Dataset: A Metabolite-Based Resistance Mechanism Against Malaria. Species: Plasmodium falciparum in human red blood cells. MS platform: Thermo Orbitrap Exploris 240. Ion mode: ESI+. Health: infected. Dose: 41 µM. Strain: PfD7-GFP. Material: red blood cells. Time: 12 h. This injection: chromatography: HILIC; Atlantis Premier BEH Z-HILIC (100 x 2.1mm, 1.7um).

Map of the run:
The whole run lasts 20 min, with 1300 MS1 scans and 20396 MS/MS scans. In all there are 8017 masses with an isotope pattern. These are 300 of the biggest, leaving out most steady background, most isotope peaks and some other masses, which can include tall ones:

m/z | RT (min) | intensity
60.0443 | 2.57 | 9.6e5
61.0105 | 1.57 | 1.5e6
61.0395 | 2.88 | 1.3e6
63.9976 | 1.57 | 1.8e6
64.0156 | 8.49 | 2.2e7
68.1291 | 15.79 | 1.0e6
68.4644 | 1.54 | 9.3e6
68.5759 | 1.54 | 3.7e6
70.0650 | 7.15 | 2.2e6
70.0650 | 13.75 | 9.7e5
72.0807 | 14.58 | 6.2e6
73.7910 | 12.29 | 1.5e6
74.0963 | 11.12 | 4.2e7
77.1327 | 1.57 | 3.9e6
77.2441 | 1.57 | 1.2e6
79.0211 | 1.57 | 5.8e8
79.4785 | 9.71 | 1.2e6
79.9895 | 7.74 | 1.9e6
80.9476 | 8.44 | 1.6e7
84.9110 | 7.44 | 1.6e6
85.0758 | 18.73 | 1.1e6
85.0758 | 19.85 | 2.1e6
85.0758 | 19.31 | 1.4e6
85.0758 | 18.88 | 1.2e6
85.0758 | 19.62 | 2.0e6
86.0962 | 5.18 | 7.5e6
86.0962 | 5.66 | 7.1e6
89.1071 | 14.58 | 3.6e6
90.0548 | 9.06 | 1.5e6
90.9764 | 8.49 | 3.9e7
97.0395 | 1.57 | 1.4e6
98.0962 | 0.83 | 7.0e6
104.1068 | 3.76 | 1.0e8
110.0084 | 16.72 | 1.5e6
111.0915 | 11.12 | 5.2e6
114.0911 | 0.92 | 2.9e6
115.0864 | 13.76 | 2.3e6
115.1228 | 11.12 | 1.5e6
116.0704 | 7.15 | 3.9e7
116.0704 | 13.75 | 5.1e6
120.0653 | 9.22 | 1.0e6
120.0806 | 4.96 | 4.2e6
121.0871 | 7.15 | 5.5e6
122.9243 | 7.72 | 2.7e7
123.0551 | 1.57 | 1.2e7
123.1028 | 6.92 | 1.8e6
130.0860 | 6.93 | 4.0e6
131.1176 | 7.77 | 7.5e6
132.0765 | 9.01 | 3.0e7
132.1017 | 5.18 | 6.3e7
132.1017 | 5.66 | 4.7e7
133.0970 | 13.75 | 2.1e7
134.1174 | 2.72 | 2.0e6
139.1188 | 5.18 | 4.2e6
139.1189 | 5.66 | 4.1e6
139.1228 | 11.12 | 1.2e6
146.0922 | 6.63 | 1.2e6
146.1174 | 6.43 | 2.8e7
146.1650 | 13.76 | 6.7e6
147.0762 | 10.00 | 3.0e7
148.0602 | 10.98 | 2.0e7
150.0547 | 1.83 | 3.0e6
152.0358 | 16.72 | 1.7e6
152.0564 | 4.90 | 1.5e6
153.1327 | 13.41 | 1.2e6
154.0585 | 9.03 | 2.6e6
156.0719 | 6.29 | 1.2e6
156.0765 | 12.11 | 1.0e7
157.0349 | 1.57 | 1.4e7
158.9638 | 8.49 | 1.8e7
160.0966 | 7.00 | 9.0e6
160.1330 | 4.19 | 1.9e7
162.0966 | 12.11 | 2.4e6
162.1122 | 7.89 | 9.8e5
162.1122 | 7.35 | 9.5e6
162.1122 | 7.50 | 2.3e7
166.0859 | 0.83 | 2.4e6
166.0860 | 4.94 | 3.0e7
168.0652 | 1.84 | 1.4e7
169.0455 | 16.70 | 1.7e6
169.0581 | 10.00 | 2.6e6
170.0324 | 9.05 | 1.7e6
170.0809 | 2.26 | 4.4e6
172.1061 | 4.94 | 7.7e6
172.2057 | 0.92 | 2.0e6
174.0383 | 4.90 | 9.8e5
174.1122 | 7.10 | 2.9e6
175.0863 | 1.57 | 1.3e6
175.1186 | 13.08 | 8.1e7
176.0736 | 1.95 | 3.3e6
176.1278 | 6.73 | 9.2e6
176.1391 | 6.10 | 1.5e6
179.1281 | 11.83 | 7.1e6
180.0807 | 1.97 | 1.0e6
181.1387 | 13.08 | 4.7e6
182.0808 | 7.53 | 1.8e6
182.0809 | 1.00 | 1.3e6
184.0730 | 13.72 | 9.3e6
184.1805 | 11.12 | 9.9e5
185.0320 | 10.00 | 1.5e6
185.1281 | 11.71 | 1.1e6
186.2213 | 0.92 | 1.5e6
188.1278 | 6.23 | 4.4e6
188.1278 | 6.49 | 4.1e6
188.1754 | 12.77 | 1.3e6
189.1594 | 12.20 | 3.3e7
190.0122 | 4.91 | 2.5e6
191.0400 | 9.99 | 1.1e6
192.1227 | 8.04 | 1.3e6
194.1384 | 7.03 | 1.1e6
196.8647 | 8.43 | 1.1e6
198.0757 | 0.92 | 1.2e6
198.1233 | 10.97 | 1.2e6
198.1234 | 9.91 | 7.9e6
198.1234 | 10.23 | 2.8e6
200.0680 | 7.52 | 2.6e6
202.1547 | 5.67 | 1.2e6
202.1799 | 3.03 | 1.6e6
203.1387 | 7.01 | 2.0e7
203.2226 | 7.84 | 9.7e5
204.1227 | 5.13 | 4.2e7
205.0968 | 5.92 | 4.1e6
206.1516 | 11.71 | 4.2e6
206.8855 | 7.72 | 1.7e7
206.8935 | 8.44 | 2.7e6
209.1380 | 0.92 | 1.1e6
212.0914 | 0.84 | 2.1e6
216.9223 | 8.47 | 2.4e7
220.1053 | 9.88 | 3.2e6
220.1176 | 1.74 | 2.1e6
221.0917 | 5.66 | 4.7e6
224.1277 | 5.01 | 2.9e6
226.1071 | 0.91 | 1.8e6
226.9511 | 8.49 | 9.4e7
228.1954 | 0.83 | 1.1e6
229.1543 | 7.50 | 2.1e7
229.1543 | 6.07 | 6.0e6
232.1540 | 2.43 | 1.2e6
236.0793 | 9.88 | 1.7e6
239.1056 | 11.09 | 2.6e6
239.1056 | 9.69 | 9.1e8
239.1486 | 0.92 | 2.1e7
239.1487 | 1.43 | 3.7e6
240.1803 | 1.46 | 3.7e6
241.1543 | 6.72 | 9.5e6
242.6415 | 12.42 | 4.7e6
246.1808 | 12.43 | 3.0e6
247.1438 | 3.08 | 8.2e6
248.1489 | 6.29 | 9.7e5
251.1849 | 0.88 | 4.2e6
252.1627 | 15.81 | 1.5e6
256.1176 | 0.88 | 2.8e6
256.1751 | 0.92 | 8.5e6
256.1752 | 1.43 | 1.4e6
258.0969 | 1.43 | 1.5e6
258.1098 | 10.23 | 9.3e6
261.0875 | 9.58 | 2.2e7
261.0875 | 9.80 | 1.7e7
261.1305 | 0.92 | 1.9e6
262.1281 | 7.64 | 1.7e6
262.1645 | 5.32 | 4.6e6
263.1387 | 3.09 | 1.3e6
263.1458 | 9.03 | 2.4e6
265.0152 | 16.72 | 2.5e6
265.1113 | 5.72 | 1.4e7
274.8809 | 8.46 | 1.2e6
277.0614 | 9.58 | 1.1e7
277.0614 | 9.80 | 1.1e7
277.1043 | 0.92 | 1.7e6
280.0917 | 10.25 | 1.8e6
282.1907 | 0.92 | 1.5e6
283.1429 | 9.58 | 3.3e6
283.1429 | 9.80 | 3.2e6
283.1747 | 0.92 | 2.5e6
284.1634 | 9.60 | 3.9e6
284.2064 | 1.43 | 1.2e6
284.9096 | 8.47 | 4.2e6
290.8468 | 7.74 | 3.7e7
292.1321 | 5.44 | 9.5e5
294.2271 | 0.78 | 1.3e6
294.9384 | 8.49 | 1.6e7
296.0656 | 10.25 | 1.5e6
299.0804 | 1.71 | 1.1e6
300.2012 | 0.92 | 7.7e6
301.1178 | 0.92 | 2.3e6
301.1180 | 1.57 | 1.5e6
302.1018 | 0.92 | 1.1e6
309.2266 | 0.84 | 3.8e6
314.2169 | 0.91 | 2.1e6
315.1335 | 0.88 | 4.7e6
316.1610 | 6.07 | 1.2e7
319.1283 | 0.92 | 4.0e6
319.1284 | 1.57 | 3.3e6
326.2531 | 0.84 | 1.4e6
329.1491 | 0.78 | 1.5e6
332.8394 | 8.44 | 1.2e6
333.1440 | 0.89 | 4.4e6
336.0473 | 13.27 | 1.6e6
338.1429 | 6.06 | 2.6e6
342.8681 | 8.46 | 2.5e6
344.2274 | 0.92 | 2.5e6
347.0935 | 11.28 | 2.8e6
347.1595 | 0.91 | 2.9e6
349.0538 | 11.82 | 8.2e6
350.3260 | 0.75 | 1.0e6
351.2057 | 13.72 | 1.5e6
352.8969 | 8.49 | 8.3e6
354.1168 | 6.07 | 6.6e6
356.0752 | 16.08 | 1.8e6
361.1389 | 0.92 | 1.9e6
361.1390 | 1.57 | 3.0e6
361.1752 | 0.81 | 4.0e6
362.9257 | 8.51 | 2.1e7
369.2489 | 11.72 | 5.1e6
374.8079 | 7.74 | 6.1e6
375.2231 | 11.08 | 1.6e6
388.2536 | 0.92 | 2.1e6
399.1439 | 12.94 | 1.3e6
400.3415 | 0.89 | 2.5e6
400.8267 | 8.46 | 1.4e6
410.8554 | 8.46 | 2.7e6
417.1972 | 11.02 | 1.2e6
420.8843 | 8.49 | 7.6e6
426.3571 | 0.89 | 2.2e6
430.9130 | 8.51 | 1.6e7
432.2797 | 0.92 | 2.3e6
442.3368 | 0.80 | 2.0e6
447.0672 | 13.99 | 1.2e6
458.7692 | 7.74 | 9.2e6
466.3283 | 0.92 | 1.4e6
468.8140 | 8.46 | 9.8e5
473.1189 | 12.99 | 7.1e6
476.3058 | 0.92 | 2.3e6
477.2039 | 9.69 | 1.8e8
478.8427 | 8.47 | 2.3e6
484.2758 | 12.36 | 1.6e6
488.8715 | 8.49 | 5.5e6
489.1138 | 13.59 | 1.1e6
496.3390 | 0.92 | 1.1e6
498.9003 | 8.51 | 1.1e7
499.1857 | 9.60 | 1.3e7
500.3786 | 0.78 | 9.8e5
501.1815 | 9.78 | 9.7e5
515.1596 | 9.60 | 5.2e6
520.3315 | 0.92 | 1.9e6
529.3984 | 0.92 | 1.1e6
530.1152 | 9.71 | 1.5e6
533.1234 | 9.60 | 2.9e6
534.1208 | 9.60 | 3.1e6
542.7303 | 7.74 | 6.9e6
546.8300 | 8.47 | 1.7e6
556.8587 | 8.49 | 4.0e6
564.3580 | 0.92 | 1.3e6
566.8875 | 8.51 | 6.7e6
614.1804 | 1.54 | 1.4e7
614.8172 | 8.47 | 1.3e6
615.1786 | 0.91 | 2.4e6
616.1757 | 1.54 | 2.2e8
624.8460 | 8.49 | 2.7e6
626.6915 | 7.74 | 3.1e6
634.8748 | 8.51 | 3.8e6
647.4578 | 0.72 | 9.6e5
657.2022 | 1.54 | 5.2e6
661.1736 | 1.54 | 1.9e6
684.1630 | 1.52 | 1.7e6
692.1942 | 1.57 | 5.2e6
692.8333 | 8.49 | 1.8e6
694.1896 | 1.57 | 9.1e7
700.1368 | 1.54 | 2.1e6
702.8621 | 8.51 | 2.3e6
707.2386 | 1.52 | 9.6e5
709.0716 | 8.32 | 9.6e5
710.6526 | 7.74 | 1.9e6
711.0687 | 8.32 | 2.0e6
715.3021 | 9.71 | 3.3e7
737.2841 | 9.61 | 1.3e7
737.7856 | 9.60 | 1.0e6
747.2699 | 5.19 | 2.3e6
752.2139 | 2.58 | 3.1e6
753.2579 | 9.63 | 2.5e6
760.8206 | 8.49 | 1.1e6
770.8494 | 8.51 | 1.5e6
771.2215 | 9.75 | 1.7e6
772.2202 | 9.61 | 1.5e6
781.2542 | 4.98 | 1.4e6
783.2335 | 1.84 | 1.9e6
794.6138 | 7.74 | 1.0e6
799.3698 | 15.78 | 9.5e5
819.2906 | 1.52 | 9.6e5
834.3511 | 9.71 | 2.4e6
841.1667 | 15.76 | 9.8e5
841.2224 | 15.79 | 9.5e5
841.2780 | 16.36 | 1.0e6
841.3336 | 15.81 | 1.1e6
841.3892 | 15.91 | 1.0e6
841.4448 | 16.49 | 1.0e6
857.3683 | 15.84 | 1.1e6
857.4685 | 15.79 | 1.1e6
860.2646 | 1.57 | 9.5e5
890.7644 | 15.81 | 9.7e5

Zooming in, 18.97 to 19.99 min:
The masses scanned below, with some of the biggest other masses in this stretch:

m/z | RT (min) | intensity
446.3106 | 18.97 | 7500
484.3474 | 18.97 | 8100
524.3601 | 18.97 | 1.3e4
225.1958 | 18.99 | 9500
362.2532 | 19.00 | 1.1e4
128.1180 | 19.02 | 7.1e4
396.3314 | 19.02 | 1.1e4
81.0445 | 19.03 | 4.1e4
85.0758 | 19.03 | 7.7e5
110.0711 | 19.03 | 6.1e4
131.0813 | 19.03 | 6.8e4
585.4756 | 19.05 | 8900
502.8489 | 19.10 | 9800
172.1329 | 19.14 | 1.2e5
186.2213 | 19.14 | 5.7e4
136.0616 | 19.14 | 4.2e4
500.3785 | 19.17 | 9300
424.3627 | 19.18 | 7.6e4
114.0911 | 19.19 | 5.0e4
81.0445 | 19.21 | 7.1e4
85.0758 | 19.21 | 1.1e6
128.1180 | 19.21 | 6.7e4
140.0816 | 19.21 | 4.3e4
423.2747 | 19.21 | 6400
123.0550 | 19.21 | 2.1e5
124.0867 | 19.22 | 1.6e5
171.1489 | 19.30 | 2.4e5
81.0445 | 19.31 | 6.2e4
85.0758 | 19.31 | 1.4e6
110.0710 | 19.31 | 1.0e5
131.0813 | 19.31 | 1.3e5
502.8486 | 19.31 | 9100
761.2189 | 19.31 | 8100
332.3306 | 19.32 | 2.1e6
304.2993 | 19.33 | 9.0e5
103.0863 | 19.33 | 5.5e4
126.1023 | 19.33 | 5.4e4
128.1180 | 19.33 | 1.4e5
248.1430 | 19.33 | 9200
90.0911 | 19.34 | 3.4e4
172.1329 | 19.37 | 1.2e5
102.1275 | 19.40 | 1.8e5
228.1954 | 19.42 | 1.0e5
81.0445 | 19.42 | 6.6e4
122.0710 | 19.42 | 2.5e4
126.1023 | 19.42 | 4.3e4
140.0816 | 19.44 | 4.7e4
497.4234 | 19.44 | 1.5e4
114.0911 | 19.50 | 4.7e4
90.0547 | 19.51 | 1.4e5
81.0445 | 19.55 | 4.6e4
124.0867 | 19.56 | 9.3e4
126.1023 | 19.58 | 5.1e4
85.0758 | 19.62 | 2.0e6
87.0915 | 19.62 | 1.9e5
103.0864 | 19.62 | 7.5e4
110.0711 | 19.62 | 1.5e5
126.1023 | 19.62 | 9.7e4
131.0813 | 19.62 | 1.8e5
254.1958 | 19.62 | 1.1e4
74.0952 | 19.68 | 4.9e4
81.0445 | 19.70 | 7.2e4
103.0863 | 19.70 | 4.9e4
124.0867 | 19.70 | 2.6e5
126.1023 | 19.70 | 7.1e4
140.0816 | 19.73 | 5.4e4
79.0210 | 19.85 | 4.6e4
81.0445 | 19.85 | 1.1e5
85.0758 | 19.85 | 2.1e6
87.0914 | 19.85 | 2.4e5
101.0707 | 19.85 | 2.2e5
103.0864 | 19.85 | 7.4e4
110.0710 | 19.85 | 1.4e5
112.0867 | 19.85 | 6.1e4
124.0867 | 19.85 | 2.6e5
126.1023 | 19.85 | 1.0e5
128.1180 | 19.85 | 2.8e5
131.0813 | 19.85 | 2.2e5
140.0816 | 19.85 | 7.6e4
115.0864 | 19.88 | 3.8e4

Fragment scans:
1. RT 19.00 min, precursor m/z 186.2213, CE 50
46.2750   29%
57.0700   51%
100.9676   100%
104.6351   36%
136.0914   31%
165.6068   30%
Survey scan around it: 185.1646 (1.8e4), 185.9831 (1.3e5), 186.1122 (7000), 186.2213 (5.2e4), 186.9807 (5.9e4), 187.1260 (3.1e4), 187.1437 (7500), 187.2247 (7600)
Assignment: Best ion formula, uncertain: C12H28N+. Some main peaks are unassigned, so the spectrum may be mixed. The spectrum may be mixed.

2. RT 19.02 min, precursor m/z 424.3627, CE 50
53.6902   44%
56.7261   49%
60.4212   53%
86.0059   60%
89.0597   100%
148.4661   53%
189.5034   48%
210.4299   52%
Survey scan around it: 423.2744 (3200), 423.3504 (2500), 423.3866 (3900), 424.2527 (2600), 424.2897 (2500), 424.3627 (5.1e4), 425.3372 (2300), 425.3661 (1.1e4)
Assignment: Best ion formula, uncertain: C22H50NO6+. A better scan would help confirm this. Some main peaks are unassigned, so the spectrum may be mixed.

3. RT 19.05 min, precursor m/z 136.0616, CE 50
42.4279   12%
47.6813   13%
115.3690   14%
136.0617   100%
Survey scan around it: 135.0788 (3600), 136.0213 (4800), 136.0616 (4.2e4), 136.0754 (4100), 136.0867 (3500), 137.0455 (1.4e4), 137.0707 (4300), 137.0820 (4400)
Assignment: Ion formula C5H6N5+; adduct and structure open. A better scan would help confirm this.

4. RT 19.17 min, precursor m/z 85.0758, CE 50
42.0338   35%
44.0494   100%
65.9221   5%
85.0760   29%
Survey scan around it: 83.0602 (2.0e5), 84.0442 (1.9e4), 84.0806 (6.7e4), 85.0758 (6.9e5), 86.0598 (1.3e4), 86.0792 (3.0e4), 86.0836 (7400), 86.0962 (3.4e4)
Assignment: Ion formula C4H9N2+; adduct and structure open. Confidence 0.95.
Peak assignments:
- 85.0760 = C4H9N2+ (precursor)
- 44.0494 = C2H6N+ (C2H3N lost)
- 42.0338 = C2H4N+ (C2H5N lost)

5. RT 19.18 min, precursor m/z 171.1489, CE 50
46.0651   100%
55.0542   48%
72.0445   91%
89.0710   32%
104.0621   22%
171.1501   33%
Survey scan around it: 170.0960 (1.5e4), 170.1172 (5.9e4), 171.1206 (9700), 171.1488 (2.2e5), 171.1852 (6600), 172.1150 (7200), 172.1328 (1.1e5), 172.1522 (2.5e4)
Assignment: Likely formula C9H18N2O ([M+H]+, ion C9H19N2O+). Confidence 0.99. Class: Organic carbonic acids and derivatives.
Peak assignments:
- 171.1501 = C9H19N2O+ (precursor)
- 89.0710 = C3H9N2O+ (C6H10 lost)
- 72.0445 = C3H6NO+ (C6H13N lost)
- 55.0542 = C4H7+
- 46.0651 = C2H8N+
Ranked candidates for C9H18N2O [M+H]+:
- 3-Cyclohexyl-1,1-dimethylurea, CN(C)C(=O)NC1CCCCC1, p=0.31
- not listed, p=0.69

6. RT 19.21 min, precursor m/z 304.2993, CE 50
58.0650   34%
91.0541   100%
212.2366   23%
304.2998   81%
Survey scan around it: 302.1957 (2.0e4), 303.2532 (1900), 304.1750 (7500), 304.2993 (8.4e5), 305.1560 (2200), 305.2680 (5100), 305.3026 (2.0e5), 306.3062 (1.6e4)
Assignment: Benzododecinium, CCCCCCCCCCCC[N+](C)(C)Cc1ccccc1 or a close isomer (C21H38N, [M]+). Confidence 0.97. Class: Benzene and substituted derivatives.
Peak assignments:
- 304.2998 = C21H38N+ (precursor)
- 212.2366 = C14H30N+ (C7H8 lost)
- 91.0541 = C7H7+
- 58.0650 = C3H8N+

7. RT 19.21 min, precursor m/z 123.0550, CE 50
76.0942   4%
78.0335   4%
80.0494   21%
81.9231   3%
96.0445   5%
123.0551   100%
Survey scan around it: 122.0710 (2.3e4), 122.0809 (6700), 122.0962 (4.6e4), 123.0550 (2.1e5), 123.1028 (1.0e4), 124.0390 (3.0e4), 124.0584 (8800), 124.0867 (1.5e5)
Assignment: Likely formula C6H6N2O ([M+H]+, ion C6H7N2O+). Confidence 0.91.
Peak assignments:
- 123.0551 = C6H7N2O+ (precursor)
- 96.0445 = C5H6NO+ (HCN lost)
- 80.0494 = C5H6N+ (HNCO lost)
- 78.0335 = C5H4N+ (CH3NO lost)
Ranked candidates for C6H6N2O [M+H]+:
- Nicotinamide, NC(=O)c1cccnc1, p=0.48
- Isonicotinamide, NC(=O)c1ccncc1, p=0.15
- not listed, p=0.37

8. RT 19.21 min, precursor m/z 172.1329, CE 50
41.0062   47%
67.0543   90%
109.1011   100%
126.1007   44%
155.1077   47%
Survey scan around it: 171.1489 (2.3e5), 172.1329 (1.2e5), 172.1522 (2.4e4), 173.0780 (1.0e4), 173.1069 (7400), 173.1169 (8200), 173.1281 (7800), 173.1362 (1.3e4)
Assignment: Ion formula C9H18NO2+; adduct and structure open. Confidence 1.00.
Peak assignments:
- 109.1011 = C8H13+ (CH5NO2 lost)
- 67.0543 = C5H7+

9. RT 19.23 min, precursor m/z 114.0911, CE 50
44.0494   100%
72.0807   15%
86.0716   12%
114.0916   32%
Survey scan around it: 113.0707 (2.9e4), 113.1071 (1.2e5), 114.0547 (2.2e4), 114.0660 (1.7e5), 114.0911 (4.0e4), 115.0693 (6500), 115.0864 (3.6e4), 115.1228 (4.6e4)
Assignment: Ion formula C6H12NO+; adduct and structure open. Confidence 0.99.
Peak assignments:
- 114.0916 = C6H12NO+ (precursor)
- 72.0807 = C4H10N+ (C2H2O lost)
- 44.0494 = C2H6N+ (C4H6O lost)

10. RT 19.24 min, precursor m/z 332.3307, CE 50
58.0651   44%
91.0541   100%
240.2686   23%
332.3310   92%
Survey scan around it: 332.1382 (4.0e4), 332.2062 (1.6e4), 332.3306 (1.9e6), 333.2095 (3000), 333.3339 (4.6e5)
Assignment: Benzyl-dimethyl-tetradecylammonium, CCCCCCCCCCCCCC[N+](C)(C)Cc1ccccc1 or a close isomer (C23H42N, [M]+). Confidence 0.96. Class: Benzene and substituted derivatives.
Peak assignments:
- 332.3310 = C23H42N+ (precursor)
- 240.2686 = C16H34N+ (C7H8 lost)
- 91.0541 = C7H7+
- 58.0651 = C3H8N+

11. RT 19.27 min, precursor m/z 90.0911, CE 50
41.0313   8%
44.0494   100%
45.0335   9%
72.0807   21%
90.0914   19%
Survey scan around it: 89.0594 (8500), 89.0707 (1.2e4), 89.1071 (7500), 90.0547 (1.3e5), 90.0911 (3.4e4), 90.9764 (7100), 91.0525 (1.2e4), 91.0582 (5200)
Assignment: Likely formula C4H11NO ([M+H]+, ion C4H12NO+). Confidence 0.99. Class: Organonitrogen compounds.
Peak assignments:
- 90.0914 = C4H12NO+ (precursor)
- 72.0807 = C4H10N+ (H2O lost)
- 45.0335 = C2H5O+ (C2H7N lost)
- 44.0494 = C2H6N+ (C2H6O lost)
Ranked candidates for C4H11NO [M+H]+:
- Dimethylethanolamine, CN(C)CCO, p=0.30
- 2-(ethylamino)ethanol, CCNCCO, p=0.29
- not listed, p=0.41

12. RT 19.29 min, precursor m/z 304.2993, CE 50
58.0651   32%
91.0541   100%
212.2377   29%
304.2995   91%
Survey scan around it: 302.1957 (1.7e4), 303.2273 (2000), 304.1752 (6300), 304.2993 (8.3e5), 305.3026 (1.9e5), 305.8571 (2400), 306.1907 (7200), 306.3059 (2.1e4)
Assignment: Ion formula C21H38N+; adduct and structure open. Confidence 1.00. Class: Benzene and substituted derivatives.
Peak assignments:
- 304.2995 = C21H38N+ (precursor)
- 212.2377 = C14H30N+ (C7H8 lost)
- 91.0541 = C7H7+
- 58.0651 = C3H8N+

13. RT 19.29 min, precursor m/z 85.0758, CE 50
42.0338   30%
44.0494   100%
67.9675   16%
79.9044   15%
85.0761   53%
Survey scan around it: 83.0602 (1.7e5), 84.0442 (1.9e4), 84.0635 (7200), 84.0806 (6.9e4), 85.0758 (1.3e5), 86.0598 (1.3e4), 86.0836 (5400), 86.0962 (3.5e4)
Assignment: Ion formula C4H9N2+; adduct and structure open. Confidence 0.94.
Peak assignments:
- 85.0761 = C4H9N2+ (precursor)
- 44.0494 = C2H6N+ (C2H3N lost)
- 42.0338 = C2H4N+ (C2H5N lost)

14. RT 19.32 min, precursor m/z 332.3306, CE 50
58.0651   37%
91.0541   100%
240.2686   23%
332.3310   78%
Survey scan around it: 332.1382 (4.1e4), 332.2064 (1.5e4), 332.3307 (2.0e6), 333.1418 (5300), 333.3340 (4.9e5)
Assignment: Benzyl-dimethyl-tetradecylammonium, CCCCCCCCCCCCCC[N+](C)(C)Cc1ccccc1 or a close isomer (C23H42N, [M]+). Confidence 0.97. Class: Benzene and substituted derivatives.
Peak assignments:
- 332.3310 = C23H42N+ (precursor)
- 240.2686 = C16H34N+ (C7H8 lost)
- 91.0541 = C7H7+
- 58.0651 = C3H8N+

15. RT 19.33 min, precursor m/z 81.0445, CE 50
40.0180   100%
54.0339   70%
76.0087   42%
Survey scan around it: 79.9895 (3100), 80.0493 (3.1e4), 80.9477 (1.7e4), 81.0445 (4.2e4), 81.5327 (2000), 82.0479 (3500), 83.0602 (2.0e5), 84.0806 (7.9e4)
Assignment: Ion formula C4H5N2+; adduct and structure open. Confidence 0.96.
Peak assignments:
- 54.0339 = C3H4N+ (HCN lost)
- 40.0180 = C2H2N+ (C2H3N lost)

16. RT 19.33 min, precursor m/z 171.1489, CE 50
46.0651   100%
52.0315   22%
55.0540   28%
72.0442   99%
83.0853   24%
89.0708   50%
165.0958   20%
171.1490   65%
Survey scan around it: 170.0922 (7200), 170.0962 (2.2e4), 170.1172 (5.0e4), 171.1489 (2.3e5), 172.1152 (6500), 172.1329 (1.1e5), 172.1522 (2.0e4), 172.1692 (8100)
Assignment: Best structure, with high confidence: 3-Cyclohexyl-1,1-dimethylurea, CN(C)C(=O)NC1CCCCC1 (C9H18N2O, [M+H]+). Confidence 0.92. Class: Organic carbonic acids and derivatives.
Peak assignments:
- 171.1490 = C9H19N2O+ (precursor)
- 89.0708 = C3H9N2O+ (C6H10 lost)
- 83.0853 = C6H11+ (C3H8N2O lost)
- 72.0442 = C3H6NO+ (C6H13N lost)
- 55.0540 = C4H7+
- 46.0651 = C2H8N+
Ranked candidates for C9H18N2O [M+H]+:
- 3-Cyclohexyl-1,1-dimethylurea, CN(C)C(=O)NC1CCCCC1, p=0.92
- not listed, p=0.08

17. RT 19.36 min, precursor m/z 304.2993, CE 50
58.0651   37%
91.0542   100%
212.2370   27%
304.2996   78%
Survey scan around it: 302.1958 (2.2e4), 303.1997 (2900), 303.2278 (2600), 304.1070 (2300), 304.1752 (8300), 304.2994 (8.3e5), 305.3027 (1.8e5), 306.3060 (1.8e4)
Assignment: Ion formula C21H38N+; adduct and structure open. Confidence 1.00. Class: Benzene and substituted derivatives.
Peak assignments:
- 304.2996 = C21H38N+ (precursor)
- 212.2370 = C14H30N+ (C7H8 lost)
- 91.0542 = C7H7+
- 58.0651 = C3H8N+

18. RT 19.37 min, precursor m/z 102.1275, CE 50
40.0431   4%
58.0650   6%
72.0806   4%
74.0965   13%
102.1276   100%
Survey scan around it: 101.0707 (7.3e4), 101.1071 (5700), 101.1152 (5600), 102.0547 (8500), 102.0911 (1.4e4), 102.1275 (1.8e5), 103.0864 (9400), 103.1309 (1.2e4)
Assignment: Likely formula C6H15N ([M+H]+, ion C6H16N+). Confidence 0.90. Class: Organonitrogen compounds.
Peak assignments:
- 102.1276 = C6H16N+ (precursor)
- 74.0965 = C4H12N+ (C2H4 lost)
- 72.0806 = C4H10N+ (C2H6 lost)
- 58.0650 = C3H8N+ (C3H8 lost)
Ranked candidates for C6H15N [M+H]+:
- Triethylamine, CCN(CC)CC, p=0.49
- not listed, p=0.51

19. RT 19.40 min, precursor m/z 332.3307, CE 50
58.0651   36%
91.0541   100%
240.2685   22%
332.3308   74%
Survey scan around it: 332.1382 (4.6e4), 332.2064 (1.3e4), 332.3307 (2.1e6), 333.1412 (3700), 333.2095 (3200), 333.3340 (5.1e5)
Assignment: Benzyl-dimethyl-tetradecylammonium, CCCCCCCCCCCCCC[N+](C)(C)Cc1ccccc1 or a close isomer (C23H42N, [M]+). Confidence 0.97. Class: Benzene and substituted derivatives.
Peak assignments:
- 332.3308 = C23H42N+ (precursor)
- 240.2685 = C16H34N+ (C7H8 lost)
- 91.0541 = C7H7+
- 58.0651 = C3H8N+

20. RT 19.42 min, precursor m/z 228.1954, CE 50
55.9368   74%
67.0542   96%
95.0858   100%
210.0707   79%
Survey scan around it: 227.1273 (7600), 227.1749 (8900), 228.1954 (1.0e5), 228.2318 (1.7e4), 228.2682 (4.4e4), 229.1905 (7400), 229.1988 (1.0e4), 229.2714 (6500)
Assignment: Ion formula C13H26NO2+; adduct and structure open. Confidence 0.99.
Peak assignments:
- 95.0858 = C7H11+
- 67.0542 = C5H7+

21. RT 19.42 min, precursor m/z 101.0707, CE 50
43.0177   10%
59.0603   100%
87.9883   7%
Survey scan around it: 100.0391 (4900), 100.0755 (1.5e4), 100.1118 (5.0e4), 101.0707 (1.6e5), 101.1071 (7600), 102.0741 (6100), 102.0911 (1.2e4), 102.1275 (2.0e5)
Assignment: Ion formula C4H9N2O+; adduct and structure open. Confidence 0.99.
Peak assignments:
- 59.0603 = C2H7N2+ (C2H2O lost)
- 43.0177 = C2H3O+ (C2H6N2 lost)

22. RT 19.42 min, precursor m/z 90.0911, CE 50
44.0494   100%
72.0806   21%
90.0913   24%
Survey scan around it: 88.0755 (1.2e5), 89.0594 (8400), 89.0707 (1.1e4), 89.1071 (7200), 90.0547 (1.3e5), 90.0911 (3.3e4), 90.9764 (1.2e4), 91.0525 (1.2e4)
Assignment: Likely formula C4H11NO ([M+H]+, ion C4H12NO+). Confidence 0.99. Class: Organonitrogen compounds.
Peak assignments:
- 90.0913 = C4H12NO+ (precursor)
- 72.0806 = C4H10N+ (H2O lost)
- 44.0494 = C2H6N+ (C2H6O lost)
Ranked candidates for C4H11NO [M+H]+:
- Dimethylethanolamine, CN(C)CCO, p=0.40
- 2-(ethylamino)ethanol, CCNCCO, p=0.12
- 3-(methylamino)propan-1-ol, CNCCCO, p=0.04
- not listed, p=0.44

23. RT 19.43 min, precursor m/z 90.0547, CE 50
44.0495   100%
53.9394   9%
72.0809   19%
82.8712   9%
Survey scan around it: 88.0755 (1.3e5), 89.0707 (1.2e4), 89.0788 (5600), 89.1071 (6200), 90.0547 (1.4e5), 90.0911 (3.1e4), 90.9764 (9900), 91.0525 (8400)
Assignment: Likely formula C3H7NO2 ([M+H]+, ion C3H8NO2+). Confidence 0.99. Class: Carboxylic acids and derivatives.
Peak assignments:
- 44.0495 = C2H6N+ (CH2O2 lost)
Ranked candidates for C3H7NO2 [M+H]+:
- Alanine, CC(N)C(=O)O, p=0.21
- Sarcosine, CNCC(=O)O, p=0.09
- not listed, p=0.70

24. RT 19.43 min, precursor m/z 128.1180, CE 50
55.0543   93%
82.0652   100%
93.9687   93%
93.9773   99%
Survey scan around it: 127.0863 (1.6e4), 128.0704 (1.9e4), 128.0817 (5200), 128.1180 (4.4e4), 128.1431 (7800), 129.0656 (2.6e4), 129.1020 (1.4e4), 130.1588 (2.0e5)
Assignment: Ion formula C6H14N3+; adduct and structure open. Confidence 0.97.
Peak assignments:
- 82.0652 = C5H8N+ (CH6N2 lost)
- 55.0543 = C4H7+ (C2H7N3 lost)

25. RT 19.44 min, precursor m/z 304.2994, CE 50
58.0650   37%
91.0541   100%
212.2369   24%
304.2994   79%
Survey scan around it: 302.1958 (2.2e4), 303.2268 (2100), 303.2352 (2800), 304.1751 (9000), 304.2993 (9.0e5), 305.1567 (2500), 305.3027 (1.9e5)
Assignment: Benzododecinium, CCCCCCCCCCCC[N+](C)(C)Cc1ccccc1 or a close isomer (C21H38N, [M]+). Confidence 0.97. Class: Benzene and substituted derivatives.
Peak assignments:
- 304.2994 = C21H38N+ (precursor)
- 212.2369 = C14H30N+ (C7H8 lost)
- 91.0541 = C7H7+
- 58.0650 = C3H8N+

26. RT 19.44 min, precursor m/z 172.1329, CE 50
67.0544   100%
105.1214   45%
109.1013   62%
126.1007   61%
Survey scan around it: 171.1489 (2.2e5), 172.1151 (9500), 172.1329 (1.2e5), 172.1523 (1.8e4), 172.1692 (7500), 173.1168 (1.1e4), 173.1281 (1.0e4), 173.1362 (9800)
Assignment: Ion formula C9H18NO2+; adduct and structure open. Confidence 1.00. Class: Carboxylic acids and derivatives.
Peak assignments:
- 109.1013 = C8H13+ (CH5NO2 lost)
- 67.0544 = C5H7+

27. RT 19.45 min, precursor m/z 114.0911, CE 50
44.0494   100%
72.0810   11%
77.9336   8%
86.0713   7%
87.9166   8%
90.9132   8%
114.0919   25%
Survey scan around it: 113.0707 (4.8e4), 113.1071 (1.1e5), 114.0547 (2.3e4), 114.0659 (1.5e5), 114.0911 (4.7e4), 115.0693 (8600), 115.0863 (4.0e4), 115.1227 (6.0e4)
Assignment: Ion formula C6H12NO+; adduct and structure open. Confidence 0.97.
Peak assignments:
- 114.0919 = C6H12NO+ (precursor)
- 72.0810 = C4H10N+ (C2H2O lost)
- 44.0494 = C2H6N+ (C4H6O lost)

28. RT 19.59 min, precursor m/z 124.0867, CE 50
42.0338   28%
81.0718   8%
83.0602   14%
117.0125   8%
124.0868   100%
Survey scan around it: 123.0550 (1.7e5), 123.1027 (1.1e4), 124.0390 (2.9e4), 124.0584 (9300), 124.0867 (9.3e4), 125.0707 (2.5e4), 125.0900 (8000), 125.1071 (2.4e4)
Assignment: Ion formula C6H10N3+; adduct and structure open. Confidence 1.00. Class: Organonitrogen compounds.
Peak assignments:
- 124.0868 = C6H10N3+ (precursor)
- 83.0602 = C4H7N2+ (C2H3N lost)
- 42.0338 = C2H4N+ (C4H6N2 lost)

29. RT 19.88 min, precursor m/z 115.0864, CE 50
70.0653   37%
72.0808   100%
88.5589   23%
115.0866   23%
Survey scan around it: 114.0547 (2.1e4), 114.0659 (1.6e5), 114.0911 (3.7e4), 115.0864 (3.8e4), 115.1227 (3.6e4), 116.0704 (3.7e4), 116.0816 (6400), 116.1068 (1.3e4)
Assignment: Ion formula C5H11N2O+; adduct and structure open. This ion alone may not settle the call. Confidence 0.97. The spectrum may be mixed.
Peak assignments:
- 115.0866 = C5H11N2O+ (precursor)
- 72.0808 = C4H10N+ (HNCO lost)
- 70.0653 = C4H8N+ (CH3NO lost)

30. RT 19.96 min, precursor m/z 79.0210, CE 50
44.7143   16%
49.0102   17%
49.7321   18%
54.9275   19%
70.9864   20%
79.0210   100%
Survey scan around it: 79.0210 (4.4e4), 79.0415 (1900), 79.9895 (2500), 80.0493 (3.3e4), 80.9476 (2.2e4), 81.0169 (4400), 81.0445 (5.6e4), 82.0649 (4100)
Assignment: Best ion formula, uncertain: C2H7OS+.

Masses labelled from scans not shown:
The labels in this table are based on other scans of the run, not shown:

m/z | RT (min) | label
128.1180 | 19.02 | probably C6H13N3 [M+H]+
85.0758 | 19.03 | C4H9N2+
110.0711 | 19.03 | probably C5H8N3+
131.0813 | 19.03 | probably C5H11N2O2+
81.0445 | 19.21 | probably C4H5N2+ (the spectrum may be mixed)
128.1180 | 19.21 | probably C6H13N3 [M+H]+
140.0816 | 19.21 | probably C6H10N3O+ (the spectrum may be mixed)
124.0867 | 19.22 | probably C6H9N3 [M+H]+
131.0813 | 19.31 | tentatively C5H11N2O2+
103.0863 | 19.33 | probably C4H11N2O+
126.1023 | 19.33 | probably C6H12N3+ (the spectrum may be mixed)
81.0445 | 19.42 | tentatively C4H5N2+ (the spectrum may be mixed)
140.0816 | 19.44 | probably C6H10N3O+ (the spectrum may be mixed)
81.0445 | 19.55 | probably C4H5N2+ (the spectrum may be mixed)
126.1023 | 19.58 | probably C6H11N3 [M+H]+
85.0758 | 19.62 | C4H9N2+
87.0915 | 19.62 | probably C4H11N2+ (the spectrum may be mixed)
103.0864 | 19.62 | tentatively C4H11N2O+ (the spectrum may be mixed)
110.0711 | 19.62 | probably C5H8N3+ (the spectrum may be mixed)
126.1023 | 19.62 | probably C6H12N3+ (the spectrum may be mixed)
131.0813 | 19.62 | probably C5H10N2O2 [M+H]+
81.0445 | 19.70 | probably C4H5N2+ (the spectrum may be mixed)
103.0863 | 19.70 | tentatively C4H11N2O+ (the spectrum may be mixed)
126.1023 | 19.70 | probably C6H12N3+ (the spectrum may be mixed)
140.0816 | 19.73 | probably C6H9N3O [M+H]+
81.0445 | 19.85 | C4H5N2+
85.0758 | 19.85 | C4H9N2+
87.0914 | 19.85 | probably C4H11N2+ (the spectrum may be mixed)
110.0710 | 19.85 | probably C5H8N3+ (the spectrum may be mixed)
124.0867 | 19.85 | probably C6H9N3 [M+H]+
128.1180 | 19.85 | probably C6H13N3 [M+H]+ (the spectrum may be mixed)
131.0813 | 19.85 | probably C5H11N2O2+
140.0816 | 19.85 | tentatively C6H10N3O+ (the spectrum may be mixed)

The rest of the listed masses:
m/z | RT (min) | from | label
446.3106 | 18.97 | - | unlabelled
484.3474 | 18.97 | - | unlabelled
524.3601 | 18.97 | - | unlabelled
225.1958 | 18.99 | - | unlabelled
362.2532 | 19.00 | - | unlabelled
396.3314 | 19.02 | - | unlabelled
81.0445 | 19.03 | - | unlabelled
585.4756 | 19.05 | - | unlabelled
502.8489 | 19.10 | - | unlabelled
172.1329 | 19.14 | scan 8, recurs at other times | C9H18NO2+ (perhaps background, or a peak's tail)
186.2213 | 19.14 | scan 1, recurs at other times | tentatively C12H28N+ (the spectrum may be mixed) (perhaps background, or a peak's tail)
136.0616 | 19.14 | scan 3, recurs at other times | probably C5H6N5+ (perhaps background, or a peak's tail)
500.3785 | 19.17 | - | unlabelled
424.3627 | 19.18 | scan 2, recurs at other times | tentatively C22H50NO6+ (the spectrum may be mixed) (perhaps background, or a peak's tail)
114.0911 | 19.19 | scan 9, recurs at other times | C6H12NO+ (perhaps background, or a peak's tail)
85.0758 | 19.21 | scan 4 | C4H9N2+
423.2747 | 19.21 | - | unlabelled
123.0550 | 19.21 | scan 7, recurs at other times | probably C6H6N2O [M+H]+ (perhaps background, or a peak's tail)
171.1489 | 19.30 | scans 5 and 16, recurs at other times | 3-Cyclohexyl-1,1-dimethylurea, C9H18N2O [M+H]+ (perhaps background, or a peak's tail)
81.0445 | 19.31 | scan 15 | C4H5N2+
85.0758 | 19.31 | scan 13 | C4H9N2+
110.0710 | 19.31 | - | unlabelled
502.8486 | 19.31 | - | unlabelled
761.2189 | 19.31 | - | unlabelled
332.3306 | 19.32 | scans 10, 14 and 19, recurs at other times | Benzyl-dimethyl-tetradecylammonium or an isomer, C23H42N [M]+, usually a lab contaminant (perhaps background, or a peak's tail)
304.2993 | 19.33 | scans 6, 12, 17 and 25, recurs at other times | Benzododecinium or an isomer, C21H38N [M]+, usually a lab contaminant (perhaps background, or a peak's tail)
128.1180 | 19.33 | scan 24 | C6H14N3+
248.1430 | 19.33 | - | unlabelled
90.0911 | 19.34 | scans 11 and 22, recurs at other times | probably C4H11NO [M+H]+ (perhaps background, or a peak's tail)
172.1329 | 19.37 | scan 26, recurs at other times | C9H18NO2+ (perhaps background, or a peak's tail)
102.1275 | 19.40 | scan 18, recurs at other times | probably C6H15N [M+H]+ (perhaps background, or a peak's tail)
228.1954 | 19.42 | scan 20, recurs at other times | C13H26NO2+ (perhaps background, or a peak's tail)
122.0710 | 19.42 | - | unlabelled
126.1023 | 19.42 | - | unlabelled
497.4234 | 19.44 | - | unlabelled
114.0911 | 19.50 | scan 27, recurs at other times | C6H12NO+ (perhaps background, or a peak's tail)
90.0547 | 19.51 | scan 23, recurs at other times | probably C3H7NO2 [M+H]+ (perhaps background, or a peak's tail)
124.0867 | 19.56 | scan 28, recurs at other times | C6H10N3+ (perhaps background, or a peak's tail)
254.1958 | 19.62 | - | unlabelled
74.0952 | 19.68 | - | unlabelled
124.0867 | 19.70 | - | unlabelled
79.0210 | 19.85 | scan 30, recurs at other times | tentatively C2H7OS+ (perhaps background, or a peak's tail)
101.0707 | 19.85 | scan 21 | C4H9N2O+
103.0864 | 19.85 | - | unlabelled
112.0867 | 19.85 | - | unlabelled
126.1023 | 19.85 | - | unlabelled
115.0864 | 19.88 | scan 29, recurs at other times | probably C5H11N2O+ (the spectrum may be mixed) (perhaps background, or a peak's tail)